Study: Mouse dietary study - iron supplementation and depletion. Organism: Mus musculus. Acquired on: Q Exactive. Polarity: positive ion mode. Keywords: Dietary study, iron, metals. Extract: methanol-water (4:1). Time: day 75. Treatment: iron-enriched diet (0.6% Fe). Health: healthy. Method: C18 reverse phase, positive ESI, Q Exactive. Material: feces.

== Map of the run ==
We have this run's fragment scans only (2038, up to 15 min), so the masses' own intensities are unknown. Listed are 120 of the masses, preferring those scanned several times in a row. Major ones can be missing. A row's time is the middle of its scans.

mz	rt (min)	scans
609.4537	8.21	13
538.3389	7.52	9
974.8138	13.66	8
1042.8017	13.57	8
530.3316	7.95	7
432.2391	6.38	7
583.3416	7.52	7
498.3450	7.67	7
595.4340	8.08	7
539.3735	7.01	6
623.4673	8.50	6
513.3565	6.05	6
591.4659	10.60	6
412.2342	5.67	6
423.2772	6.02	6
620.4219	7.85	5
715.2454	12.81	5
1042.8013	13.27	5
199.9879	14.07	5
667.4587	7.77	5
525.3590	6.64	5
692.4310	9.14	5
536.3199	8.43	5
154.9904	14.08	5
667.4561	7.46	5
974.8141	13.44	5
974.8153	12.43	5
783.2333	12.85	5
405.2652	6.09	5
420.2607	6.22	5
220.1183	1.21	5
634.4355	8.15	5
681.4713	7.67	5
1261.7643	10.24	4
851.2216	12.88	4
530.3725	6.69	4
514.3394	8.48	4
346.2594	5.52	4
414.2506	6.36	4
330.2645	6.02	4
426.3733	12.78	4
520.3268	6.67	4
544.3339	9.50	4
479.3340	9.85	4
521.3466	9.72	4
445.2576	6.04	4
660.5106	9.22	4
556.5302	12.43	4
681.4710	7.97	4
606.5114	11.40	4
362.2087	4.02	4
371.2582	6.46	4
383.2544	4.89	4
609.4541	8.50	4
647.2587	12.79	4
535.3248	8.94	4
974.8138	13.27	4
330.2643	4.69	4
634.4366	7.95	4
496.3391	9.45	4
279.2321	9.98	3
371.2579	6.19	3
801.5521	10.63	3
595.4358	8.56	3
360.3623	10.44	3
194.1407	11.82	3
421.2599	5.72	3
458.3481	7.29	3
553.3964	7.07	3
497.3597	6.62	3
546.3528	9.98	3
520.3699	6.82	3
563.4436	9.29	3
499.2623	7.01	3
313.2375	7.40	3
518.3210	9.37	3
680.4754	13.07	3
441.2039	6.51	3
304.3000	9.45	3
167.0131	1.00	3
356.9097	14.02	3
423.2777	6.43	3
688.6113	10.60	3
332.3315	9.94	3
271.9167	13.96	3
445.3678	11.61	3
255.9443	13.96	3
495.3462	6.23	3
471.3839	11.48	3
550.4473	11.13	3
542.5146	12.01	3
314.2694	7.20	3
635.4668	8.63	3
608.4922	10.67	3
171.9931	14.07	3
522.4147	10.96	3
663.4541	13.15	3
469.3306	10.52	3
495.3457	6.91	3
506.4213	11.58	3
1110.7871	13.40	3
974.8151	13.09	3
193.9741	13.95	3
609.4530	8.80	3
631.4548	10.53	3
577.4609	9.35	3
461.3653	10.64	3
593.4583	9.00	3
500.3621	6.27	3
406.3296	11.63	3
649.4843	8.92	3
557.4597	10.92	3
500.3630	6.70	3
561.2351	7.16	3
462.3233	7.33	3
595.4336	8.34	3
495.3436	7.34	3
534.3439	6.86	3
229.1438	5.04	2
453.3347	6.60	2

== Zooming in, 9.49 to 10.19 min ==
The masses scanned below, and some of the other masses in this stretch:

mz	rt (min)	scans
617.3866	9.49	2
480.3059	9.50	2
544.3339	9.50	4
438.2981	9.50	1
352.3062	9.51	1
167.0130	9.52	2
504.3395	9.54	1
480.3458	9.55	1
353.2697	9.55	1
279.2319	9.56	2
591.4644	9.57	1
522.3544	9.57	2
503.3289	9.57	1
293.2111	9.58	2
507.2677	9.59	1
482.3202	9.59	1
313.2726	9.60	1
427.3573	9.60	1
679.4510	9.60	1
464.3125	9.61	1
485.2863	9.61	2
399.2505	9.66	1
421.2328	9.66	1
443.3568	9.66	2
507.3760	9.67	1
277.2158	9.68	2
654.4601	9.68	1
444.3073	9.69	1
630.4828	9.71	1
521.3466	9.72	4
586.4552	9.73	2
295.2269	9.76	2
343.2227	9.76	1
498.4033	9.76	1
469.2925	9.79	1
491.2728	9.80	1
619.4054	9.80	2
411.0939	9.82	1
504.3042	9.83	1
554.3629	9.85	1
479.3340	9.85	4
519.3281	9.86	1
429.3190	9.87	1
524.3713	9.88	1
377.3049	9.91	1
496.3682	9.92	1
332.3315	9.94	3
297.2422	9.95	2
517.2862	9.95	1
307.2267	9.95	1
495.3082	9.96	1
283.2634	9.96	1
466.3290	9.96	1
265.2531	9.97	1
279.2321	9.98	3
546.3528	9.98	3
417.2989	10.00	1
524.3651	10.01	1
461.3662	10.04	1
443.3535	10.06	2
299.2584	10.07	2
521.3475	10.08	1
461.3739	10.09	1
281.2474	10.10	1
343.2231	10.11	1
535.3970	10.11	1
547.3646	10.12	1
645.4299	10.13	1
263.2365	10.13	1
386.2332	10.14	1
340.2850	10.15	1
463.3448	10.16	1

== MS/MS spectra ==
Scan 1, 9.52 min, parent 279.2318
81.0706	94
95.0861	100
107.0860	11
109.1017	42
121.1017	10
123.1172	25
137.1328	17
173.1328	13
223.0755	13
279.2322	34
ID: Likely the lipid FA 18:3 (C18H30O2, [M+H]+).
Assigned peaks:
- 81.0706 C6H9+
- 95.0861 C7H11+
- 107.0860 C8H11+
- 109.1017 C8H13+
- 121.1017 C9H13+
- 123.1172 C9H15+
- 137.1328 C10H17+
- 279.2322 C18H31O2+ precursor

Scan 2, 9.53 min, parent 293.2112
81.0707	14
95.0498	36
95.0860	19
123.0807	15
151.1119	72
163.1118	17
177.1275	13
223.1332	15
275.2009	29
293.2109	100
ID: Ion formula C18H29O3+; adduct and structure open.
Assigned peaks:
- 81.0707 C6H9+
- 95.0498 C6H7O+
- 95.0860 C7H11+
- 123.0807 C8H11O+
- 151.1119 C10H15O+
- 163.1118 C11H15O+
- 177.1275 C12H17O+
- 223.1332 C13H19O3+ (loss of C5H10)
- 275.2009 C18H27O2+ (loss of H2O)
- 293.2109 C18H29O3+ precursor

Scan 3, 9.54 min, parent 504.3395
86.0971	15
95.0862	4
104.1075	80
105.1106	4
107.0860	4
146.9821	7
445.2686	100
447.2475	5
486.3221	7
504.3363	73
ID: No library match. No confident formula. Neutral losses: C3H9N to 445.2686. By mass alone: 104.1075 C5H14NO+, 86.0971 C5H12N+.

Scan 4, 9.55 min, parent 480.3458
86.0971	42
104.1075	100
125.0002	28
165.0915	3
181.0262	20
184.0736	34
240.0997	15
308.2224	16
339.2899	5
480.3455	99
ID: Likely formula C24H50NO6P ([M+H]+, ion C24H51NO6P+). Class: Glycerophospholipids.
Assigned peaks:
- 86.0971 C5H12N+
- 104.1075 C5H14NO+
- 125.0002 C2H6O4P+
- 181.0262 C5H10O5P+
- 184.0736 C5H15NO4P+
- 240.0997 C8H19NO5P+
- 339.2899 C21H39O3+
- 480.3455 C24H51NO6P+ precursor

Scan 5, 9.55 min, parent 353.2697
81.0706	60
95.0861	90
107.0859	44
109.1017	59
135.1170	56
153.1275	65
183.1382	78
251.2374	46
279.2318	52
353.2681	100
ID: Tentatively the lipid MG 18:2;O (C21H38O5, [M+H-H2O]+).
Assigned peaks:
- 81.0706 C6H9+
- 95.0861 C7H11+
- 107.0859 C8H11+
- 109.1017 C8H13+
- 135.1170 C10H15+
- 153.1275 C10H17O+
- 183.1382 C11H19O2+
- 251.2374 C17H31O+
- 279.2318 C18H31O2+ (loss of C3H6O2)
- 353.2681 C21H37O4+ precursor

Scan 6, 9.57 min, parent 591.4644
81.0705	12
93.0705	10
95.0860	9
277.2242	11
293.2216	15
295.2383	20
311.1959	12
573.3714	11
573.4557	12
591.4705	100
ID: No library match. No confident formula. Neutral losses: H2O to 573.4557. By mass alone: 95.0860 C7H11+, 93.0705 C7H9+, 81.0705 C6H9+.

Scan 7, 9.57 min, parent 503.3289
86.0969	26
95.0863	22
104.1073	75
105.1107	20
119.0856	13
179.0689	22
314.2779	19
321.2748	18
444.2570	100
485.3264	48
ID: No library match. No confident formula. Neutral losses: C3H9N to 444.2570. By mass alone: 119.0856 C9H11+, 104.1073 C5H14NO+, 95.0863 C7H11+, 86.0969 C5H12N+.

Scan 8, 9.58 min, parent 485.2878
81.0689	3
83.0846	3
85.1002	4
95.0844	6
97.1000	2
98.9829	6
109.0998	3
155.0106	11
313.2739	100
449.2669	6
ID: Tentative: LPG 16:0 (C22H45O9P, [M+H]+).
Assigned peaks:
- 155.0106 C3H8O5P+
- 313.2739 C19H37O3+
- 449.2669 C22H42O7P+ (loss of 2 H2O)

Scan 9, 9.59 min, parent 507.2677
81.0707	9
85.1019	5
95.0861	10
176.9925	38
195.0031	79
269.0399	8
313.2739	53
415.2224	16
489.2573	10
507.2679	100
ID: Comes out with scan 8, and together they fit one molecule, C22H45O9P, as [M+H]+ there and [M+Na]+ here. [M+Na]+ of LPG 16:0, C22H45O9P.
Assigned peaks:
- 81.0707 C6H9+
- 85.1019 C6H13+
- 95.0861 C7H11+
- 176.9925 C3H7NaO5P+
- 195.0031 C3H9NaO6P+
- 313.2739 C19H37O3+
- 415.2224 C19H37NaO6P+ (loss of C3H8O3)
- 507.2679 C22H45NaO9P+ precursor

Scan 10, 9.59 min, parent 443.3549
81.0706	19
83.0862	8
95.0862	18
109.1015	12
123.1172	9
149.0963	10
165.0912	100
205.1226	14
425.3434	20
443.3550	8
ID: Ion formula C29H47O3+; adduct and structure open. Class: Steroids and steroid derivatives.
Assigned peaks:
- 81.0706 C6H9+
- 83.0862 C6H11+
- 95.0862 C7H11+
- 109.1015 C8H13+
- 123.1172 C9H15+
- 149.0963 C10H13O+
- 165.0912 C10H13O2+
- 205.1226 C13H17O2+
- 425.3434 C29H45O2+ (loss of H2O)
- 443.3550 C29H47O3+ precursor

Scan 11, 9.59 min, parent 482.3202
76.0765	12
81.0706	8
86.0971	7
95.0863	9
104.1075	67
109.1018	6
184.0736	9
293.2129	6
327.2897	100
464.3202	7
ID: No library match. No confident formula. By mass alone: 109.1018 C8H13+, 104.1075 C5H14NO+, 95.0863 C7H11+, 86.0971 C5H12N+, 81.0706 C6H9+, 76.0765 C3H10NO+.

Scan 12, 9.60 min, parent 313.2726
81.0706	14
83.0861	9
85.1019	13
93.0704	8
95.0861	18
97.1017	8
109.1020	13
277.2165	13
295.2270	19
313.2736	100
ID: Ion formula C19H37O3+; adduct and structure open.
Assigned peaks:
- 81.0706 C6H9+
- 83.0861 C6H11+
- 85.1019 C6H13+
- 93.0704 C7H9+
- 95.0861 C7H11+
- 97.1017 C7H13+
- 109.1020 C8H13+
- 313.2736 C19H37O3+ precursor

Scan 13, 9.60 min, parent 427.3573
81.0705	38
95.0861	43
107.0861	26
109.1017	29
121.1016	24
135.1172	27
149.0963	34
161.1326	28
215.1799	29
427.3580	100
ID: Ion formula C29H47O2+; adduct and structure open.
Assigned peaks:
- 81.0705 C6H9+
- 95.0861 C7H11+
- 107.0861 C8H11+
- 109.1017 C8H13+
- 121.1016 C9H13+
- 135.1172 C10H15+
- 149.0963 C10H13O+
- 161.1326 C12H17+
- 215.1799 C16H23+
- 427.3580 C29H47O2+ precursor

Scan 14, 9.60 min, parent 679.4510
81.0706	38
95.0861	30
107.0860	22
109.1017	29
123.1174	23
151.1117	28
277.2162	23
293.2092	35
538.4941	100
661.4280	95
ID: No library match. No confident formula. By mass alone: 123.1174 C9H15+, 109.1017 C8H13+, 107.0860 C8H11+, 95.0861 C7H11+, 81.0706 C6H9+.

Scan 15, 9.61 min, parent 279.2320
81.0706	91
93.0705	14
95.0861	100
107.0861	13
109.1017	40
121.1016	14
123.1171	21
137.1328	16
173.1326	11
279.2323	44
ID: FA 18:3, C18H30O2, [M+H]+ (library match). The chain is known only by its carbons and double bonds.
Assigned peaks:
- 81.0706 C6H9+
- 93.0705 C7H9+
- 95.0861 C7H11+
- 107.0861 C8H11+
- 109.1017 C8H13+
- 121.1016 C9H13+
- 123.1171 C9H15+
- 137.1328 C10H17+
- 279.2323 C18H31O2+ precursor

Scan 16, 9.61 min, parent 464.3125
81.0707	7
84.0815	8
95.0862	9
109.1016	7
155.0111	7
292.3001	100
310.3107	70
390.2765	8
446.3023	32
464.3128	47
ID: Likely formula C23H46NO6P ([M+H]+, ion C23H47NO6P+). Class: Glycerophospholipids.
Assigned peaks:
- 81.0707 C6H9+
- 84.0815 C5H10N+
- 95.0862 C7H11+
- 109.1016 C8H13+
- 155.0111 C3H8O5P+
- 292.3001 C20H38N+
- 310.3107 C20H40NO+
- 390.2765 C20H41NO4P+ (loss of C3H6O2)
- 446.3023 C23H45NO5P+ (loss of H2O)
- 464.3128 C23H47NO6P+ precursor
Ranked candidates for C23H46NO6P [M+H]+:
- CCCCCC=CCC=CCCCCCCCCNCCOP(=O)(O)OCC(O)CO (in silico), p=13%
- not listed, p=87%

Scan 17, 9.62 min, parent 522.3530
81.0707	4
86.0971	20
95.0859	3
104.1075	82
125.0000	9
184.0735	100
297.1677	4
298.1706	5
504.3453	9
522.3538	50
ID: [M+H]+ of LPC 18:1, C26H52NO7P (rule-based lipid annotation).
Assigned peaks:
- 81.0707 C6H9+
- 86.0971 C5H12N+
- 104.1075 C5H14NO+
- 125.0000 C2H6O4P+
- 184.0735 C5H15NO4P+
- 504.3453 C26H51NO6P+ (loss of H2O)
- 522.3538 C26H53NO7P+ precursor

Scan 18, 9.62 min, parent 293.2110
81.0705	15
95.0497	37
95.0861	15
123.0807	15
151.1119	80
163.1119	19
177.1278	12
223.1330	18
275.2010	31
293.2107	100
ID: Ion formula C18H29O3+; adduct and structure open.
Assigned peaks:
- 81.0705 C6H9+
- 95.0497 C6H7O+
- 95.0861 C7H11+
- 123.0807 C8H11O+
- 151.1119 C10H15O+
- 163.1119 C11H15O+
- 177.1278 C12H17O+
- 223.1330 C13H19O3+ (loss of C5H10)
- 275.2010 C18H27O2+ (loss of H2O)
- 293.2107 C18H29O3+ precursor

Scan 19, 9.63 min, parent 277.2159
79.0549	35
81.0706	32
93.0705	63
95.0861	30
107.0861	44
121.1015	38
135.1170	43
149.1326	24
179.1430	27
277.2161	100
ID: Ion formula C18H29O2+; adduct and structure open.
Assigned peaks:
- 79.0549 C6H7+
- 81.0706 C6H9+
- 93.0705 C7H9+
- 95.0861 C7H11+
- 107.0861 C8H11+
- 121.1015 C9H13+
- 135.1170 C10H15+
- 149.1326 C11H17+
- 179.1430 C12H19O+ (loss of C6H10O)
- 277.2161 C18H29O2+ precursor

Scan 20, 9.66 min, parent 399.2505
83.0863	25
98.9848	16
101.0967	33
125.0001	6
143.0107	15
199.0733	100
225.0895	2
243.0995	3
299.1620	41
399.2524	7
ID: Neutral formula C18H39O7P ([M+H]+); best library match Tri(butoxyethyl)phosphate, SMILES CCCCOCCOP(=O)(OCCOCCCC)OCCOCCCC. (Organic acids and derivatives / Organic phosphoric acids and derivatives).
Assigned peaks:
- 83.0863 C6H11+
- 98.9848 H4O4P+
- 101.0967 C6H13O+
- 125.0001 C2H6O4P+
- 143.0107 C2H8O5P+
- 199.0733 C6H16O5P+
- 225.0895 C8H18O5P+
- 243.0995 C8H20O6P+
- 299.1620 C12H28O6P+
- 399.2524 C18H40O7P+ precursor

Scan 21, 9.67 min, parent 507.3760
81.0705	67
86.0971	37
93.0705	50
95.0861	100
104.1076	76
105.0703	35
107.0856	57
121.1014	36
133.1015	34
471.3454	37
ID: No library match. No confident formula. By mass alone: 133.1015 C10H13+, 121.1014 C9H13+, 107.0856 C8H11+, 105.0703 C8H9+, 104.1076 C5H14NO+, 95.0861 C7H11+, 93.0705 C7H9+, 86.0971 C5H12N+, 81.0705 C6H9+.

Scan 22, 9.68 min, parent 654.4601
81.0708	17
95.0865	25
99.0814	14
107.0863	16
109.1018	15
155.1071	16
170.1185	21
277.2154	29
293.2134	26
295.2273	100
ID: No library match. No confident formula. By mass alone: 170.1185 C9H16NO2+, 109.1018 C8H13+, 107.0863 C8H11+, 99.0814 C6H11O+, 95.0865 C7H11+, 81.0708 C6H9+.

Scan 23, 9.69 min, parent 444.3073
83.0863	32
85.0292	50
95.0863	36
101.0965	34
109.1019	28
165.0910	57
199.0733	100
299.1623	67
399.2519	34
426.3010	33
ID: Best ion formula, uncertain: C20H47NO7P+. This scan alone may not settle the call.
Assigned peaks:
- 83.0863 C6H11+
- 85.0292 C4H5O2+
- 95.0863 C7H11+
- 101.0965 C6H13O+
- 109.1019 C8H13+
- 165.0910 C10H13O2+
- 199.0733 C6H16O5P+
- 299.1623 C12H28O6P+
- 399.2519 C18H40O7P+ (loss of C2H7N)
- 426.3010 C20H45NO6P+ (loss of H2O)

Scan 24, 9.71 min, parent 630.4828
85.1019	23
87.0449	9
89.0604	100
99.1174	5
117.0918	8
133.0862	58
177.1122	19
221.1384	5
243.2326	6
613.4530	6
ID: [M+NH4]+ of C31H64O11; a weak lead is CCCCCCCCCCCOCCOCCOCCOCCOCCOCCOCCOCCOCCOCCO or something close to it. Class: Organooxygen compounds.
Assigned peaks:
- 85.1019 C6H13+
- 87.0449 C4H7O2+
- 89.0604 C4H9O2+
- 99.1174 C7H15+
- 117.0918 C6H13O2+
- 133.0862 C6H13O3+
- 177.1122 C8H17O4+
- 221.1384 C10H21O5+
- 243.2326 C15H31O2+
- 613.4530 C31H65O11+ (loss of NH3)

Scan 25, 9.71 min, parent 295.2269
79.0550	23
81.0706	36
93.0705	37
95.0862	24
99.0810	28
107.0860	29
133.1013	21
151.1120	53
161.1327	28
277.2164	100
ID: Ion formula C18H31O3+; adduct and structure open.
Assigned peaks:
- 79.0550 C6H7+
- 81.0706 C6H9+
- 93.0705 C7H9+
- 95.0862 C7H11+
- 99.0810 C6H11O+
- 107.0860 C8H11+
- 133.1013 C10H13+
- 151.1120 C10H15O+
- 161.1327 C12H17+
- 277.2164 C18H29O2+ (loss of H2O)

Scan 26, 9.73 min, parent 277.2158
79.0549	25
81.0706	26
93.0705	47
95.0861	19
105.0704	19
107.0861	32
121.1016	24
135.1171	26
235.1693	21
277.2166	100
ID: Ion formula C18H29O2+; adduct and structure open.
Assigned peaks:
- 79.0549 C6H7+
- 81.0706 C6H9+
- 93.0705 C7H9+
- 95.0861 C7H11+
- 105.0704 C8H9+
- 107.0861 C8H11+
- 121.1016 C9H13+
- 135.1171 C10H15+
- 235.1693 C15H23O2+ (loss of C3H6)
- 277.2166 C18H29O2+ precursor

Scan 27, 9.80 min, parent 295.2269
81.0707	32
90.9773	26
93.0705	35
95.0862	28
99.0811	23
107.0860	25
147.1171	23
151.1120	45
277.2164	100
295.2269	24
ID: Ion formula C18H31O3+; adduct and structure open.
Assigned peaks:
- 81.0707 C6H9+
- 93.0705 C7H9+
- 95.0862 C7H11+
- 99.0811 C6H11O+
- 107.0860 C8H11+
- 147.1171 C11H15+
- 151.1120 C10H15O+
- 277.2164 C18H29O2+ (loss of H2O)
- 295.2269 C18H31O3+ precursor

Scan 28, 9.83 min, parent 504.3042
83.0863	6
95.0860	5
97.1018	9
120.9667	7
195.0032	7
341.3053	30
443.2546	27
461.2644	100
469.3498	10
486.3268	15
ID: Tentatively the lipid LPE 18:0 (C23H48NO7P, [M+Na]+). This scan alone may not settle the call.
Assigned peaks:
- 83.0863 C6H11+
- 95.0860 C7H11+
- 97.1018 C7H13+
- 195.0032 C3H9NaO6P+
- 341.3053 C21H41O3+
- 443.2546 C21H41NaO6P+ (loss of C2H7NO)
- 461.2644 C21H43NaO7P+ (loss of C2H5N)

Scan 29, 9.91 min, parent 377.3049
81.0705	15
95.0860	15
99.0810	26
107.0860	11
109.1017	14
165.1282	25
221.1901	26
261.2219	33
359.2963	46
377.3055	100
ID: Ion formula C24H41O3+; adduct and structure open.
Assigned peaks:
- 81.0705 C6H9+
- 95.0860 C7H11+
- 99.0810 C6H11O+
- 107.0860 C8H11+
- 109.1017 C8H13+
- 165.1282 C11H17O+
- 221.1901 C15H25O+
- 261.2219 C18H29O+
- 359.2963 C24H39O2+ (loss of H2O)
- 377.3055 C24H41O3+ precursor

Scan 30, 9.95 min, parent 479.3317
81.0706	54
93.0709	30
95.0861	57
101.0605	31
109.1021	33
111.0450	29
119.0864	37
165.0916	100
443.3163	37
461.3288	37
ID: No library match. Formula candidates: C27H47N2O3S+, score 0.09. By mass alone: 119.0864 C9H11+, 111.0450 C6H7O2+, 109.1021 C8H13+, 101.0605 C5H9O2+, 95.0861 C7H11+, 93.0709 C7H9+, 81.0706 C6H9+.

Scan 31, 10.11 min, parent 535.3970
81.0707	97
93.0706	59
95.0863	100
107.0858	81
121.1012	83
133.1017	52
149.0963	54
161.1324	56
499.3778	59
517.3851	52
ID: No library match. Formula candidates: C32H55O6+, score 0.67; C30H56NaO6+, score 0.14. If right, neutral C32H54O6, [M+H]+. Assuming C32H55O6+: assigned ions: 499.3778 C32H51O4+, 161.1324 C12H17+, 149.0963 C10H13O+, 133.1017 C10H13+, 121.1012 C9H13+, 107.0858 C8H11+, 95.0863 C7H11+, 93.0706 C7H9+, 81.0707 C6H9+. Neutral losses: 2 H2O to 499.3778.

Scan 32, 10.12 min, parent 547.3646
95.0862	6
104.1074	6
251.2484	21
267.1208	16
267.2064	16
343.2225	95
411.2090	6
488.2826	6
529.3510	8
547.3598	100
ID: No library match. No confident formula. By mass alone: 104.1074 C5H14NO+, 95.0862 C7H11+.

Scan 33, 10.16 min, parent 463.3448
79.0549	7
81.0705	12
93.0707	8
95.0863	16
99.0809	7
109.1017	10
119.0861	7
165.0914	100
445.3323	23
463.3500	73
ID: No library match. Formula candidates: C27H48N2O2P+, score 0.33; C28H48ClN2O+, score 0.09. By mass alone: 119.0861 C9H11+, 109.1017 C8H13+, 99.0809 C6H11O+, 95.0863 C7H11+, 93.0707 C7H9+, 81.0705 C6H9+, 79.0549 C6H7+.

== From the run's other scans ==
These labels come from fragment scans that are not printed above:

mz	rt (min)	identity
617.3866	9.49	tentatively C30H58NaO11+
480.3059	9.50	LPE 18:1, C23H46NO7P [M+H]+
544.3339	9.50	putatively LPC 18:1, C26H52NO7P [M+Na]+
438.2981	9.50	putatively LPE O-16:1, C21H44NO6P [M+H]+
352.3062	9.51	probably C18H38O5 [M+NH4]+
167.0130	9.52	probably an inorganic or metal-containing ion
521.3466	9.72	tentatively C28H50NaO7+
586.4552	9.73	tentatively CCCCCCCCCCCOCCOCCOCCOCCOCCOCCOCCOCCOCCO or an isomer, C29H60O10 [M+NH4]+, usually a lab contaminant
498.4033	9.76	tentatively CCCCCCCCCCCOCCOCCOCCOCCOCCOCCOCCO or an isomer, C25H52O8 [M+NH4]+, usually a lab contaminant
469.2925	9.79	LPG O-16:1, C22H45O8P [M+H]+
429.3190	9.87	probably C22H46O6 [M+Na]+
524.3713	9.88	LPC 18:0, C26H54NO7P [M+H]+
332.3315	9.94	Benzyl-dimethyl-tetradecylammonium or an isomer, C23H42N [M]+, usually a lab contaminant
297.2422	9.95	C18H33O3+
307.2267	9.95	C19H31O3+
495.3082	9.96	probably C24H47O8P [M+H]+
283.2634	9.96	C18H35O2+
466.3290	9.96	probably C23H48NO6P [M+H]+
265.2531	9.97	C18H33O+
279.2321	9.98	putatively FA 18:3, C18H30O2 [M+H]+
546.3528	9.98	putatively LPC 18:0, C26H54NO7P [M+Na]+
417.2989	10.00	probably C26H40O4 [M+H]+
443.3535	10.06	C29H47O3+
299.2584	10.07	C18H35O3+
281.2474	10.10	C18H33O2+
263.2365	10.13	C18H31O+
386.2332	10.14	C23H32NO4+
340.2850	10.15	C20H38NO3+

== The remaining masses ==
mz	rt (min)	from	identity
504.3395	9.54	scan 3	unknown
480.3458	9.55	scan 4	probably C24H50NO6P [M+H]+
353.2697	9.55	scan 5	tentatively MG 18:2;O, C21H38O5 [M+H-H2O]+
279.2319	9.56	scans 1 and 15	likely FA 18:3, C18H30O2 [M+H]+
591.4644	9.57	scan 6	unknown
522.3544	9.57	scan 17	LPC 18:1, C26H52NO7P [M+H]+
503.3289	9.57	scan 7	unknown
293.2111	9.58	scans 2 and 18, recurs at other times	C18H29O3+ (perhaps background, or a peak's tail)
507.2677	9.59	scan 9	LPG 16:0, C22H45O9P [M+Na]+
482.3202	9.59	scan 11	unknown
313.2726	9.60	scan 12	C19H37O3+
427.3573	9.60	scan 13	C29H47O2+
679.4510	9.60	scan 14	unknown
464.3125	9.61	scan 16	probably C23H46NO6P [M+H]+
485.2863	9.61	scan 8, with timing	probably [M+H]+ of the molecule that gives 507.2677 (LPG 16:0)
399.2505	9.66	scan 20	putatively Tri(butoxyethyl)phosphate, C18H39O7P [M+H]+, usually a lab contaminant
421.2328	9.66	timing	probably [M+Na]+ of the molecule that gives 399.2505 (putatively Tri(butoxyethyl)phosphate), usually a lab contaminant
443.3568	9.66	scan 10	C29H47O3+
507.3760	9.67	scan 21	unknown
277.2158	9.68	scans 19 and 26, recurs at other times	C18H29O2+ (perhaps background, or a peak's tail)
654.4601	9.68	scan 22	unknown
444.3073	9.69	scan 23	tentatively C20H47NO7P+
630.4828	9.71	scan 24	tentatively CCCCCCCCCCCOCCOCCOCCOCCOCCOCCOCCOCCOCCOCCO or an isomer, C31H64O11 [M+NH4]+, usually a lab contaminant
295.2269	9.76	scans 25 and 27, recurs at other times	C18H31O3+ (perhaps background, or a peak's tail)
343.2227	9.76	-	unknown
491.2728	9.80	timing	probably [M+Na]+ of the molecule that gives 469.2925 (LPG O-16:1)
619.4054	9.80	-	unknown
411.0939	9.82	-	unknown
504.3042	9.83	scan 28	tentatively LPE 18:0, C23H48NO7P [M+Na]+
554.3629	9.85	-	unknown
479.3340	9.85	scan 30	unknown
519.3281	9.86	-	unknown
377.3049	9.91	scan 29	C24H41O3+
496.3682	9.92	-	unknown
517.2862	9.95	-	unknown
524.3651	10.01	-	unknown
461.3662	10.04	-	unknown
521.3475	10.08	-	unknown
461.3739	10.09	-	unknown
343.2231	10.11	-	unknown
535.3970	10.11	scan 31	unknown
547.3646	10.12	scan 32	unknown
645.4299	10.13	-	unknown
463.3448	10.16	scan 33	unknown

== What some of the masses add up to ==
- At 9.59 min, 2 masses probably come from one molecule, LPG 16:0 (C22H45O9P): 507.2677 [M+Na]+ and 485.2863 [M+H]+.
- At 9.66 min, 2 masses probably come from one molecule, putatively Tri(butoxyethyl)phosphate (C18H39O7P), usually a lab contaminant: 399.2505 [M+H]+ and 421.2328 [M+Na]+.
- At 9.79 min, 2 masses probably come from one molecule, LPG O-16:1 (C22H45O8P): 469.2925 [M+H]+ and 491.2728 [M+Na]+.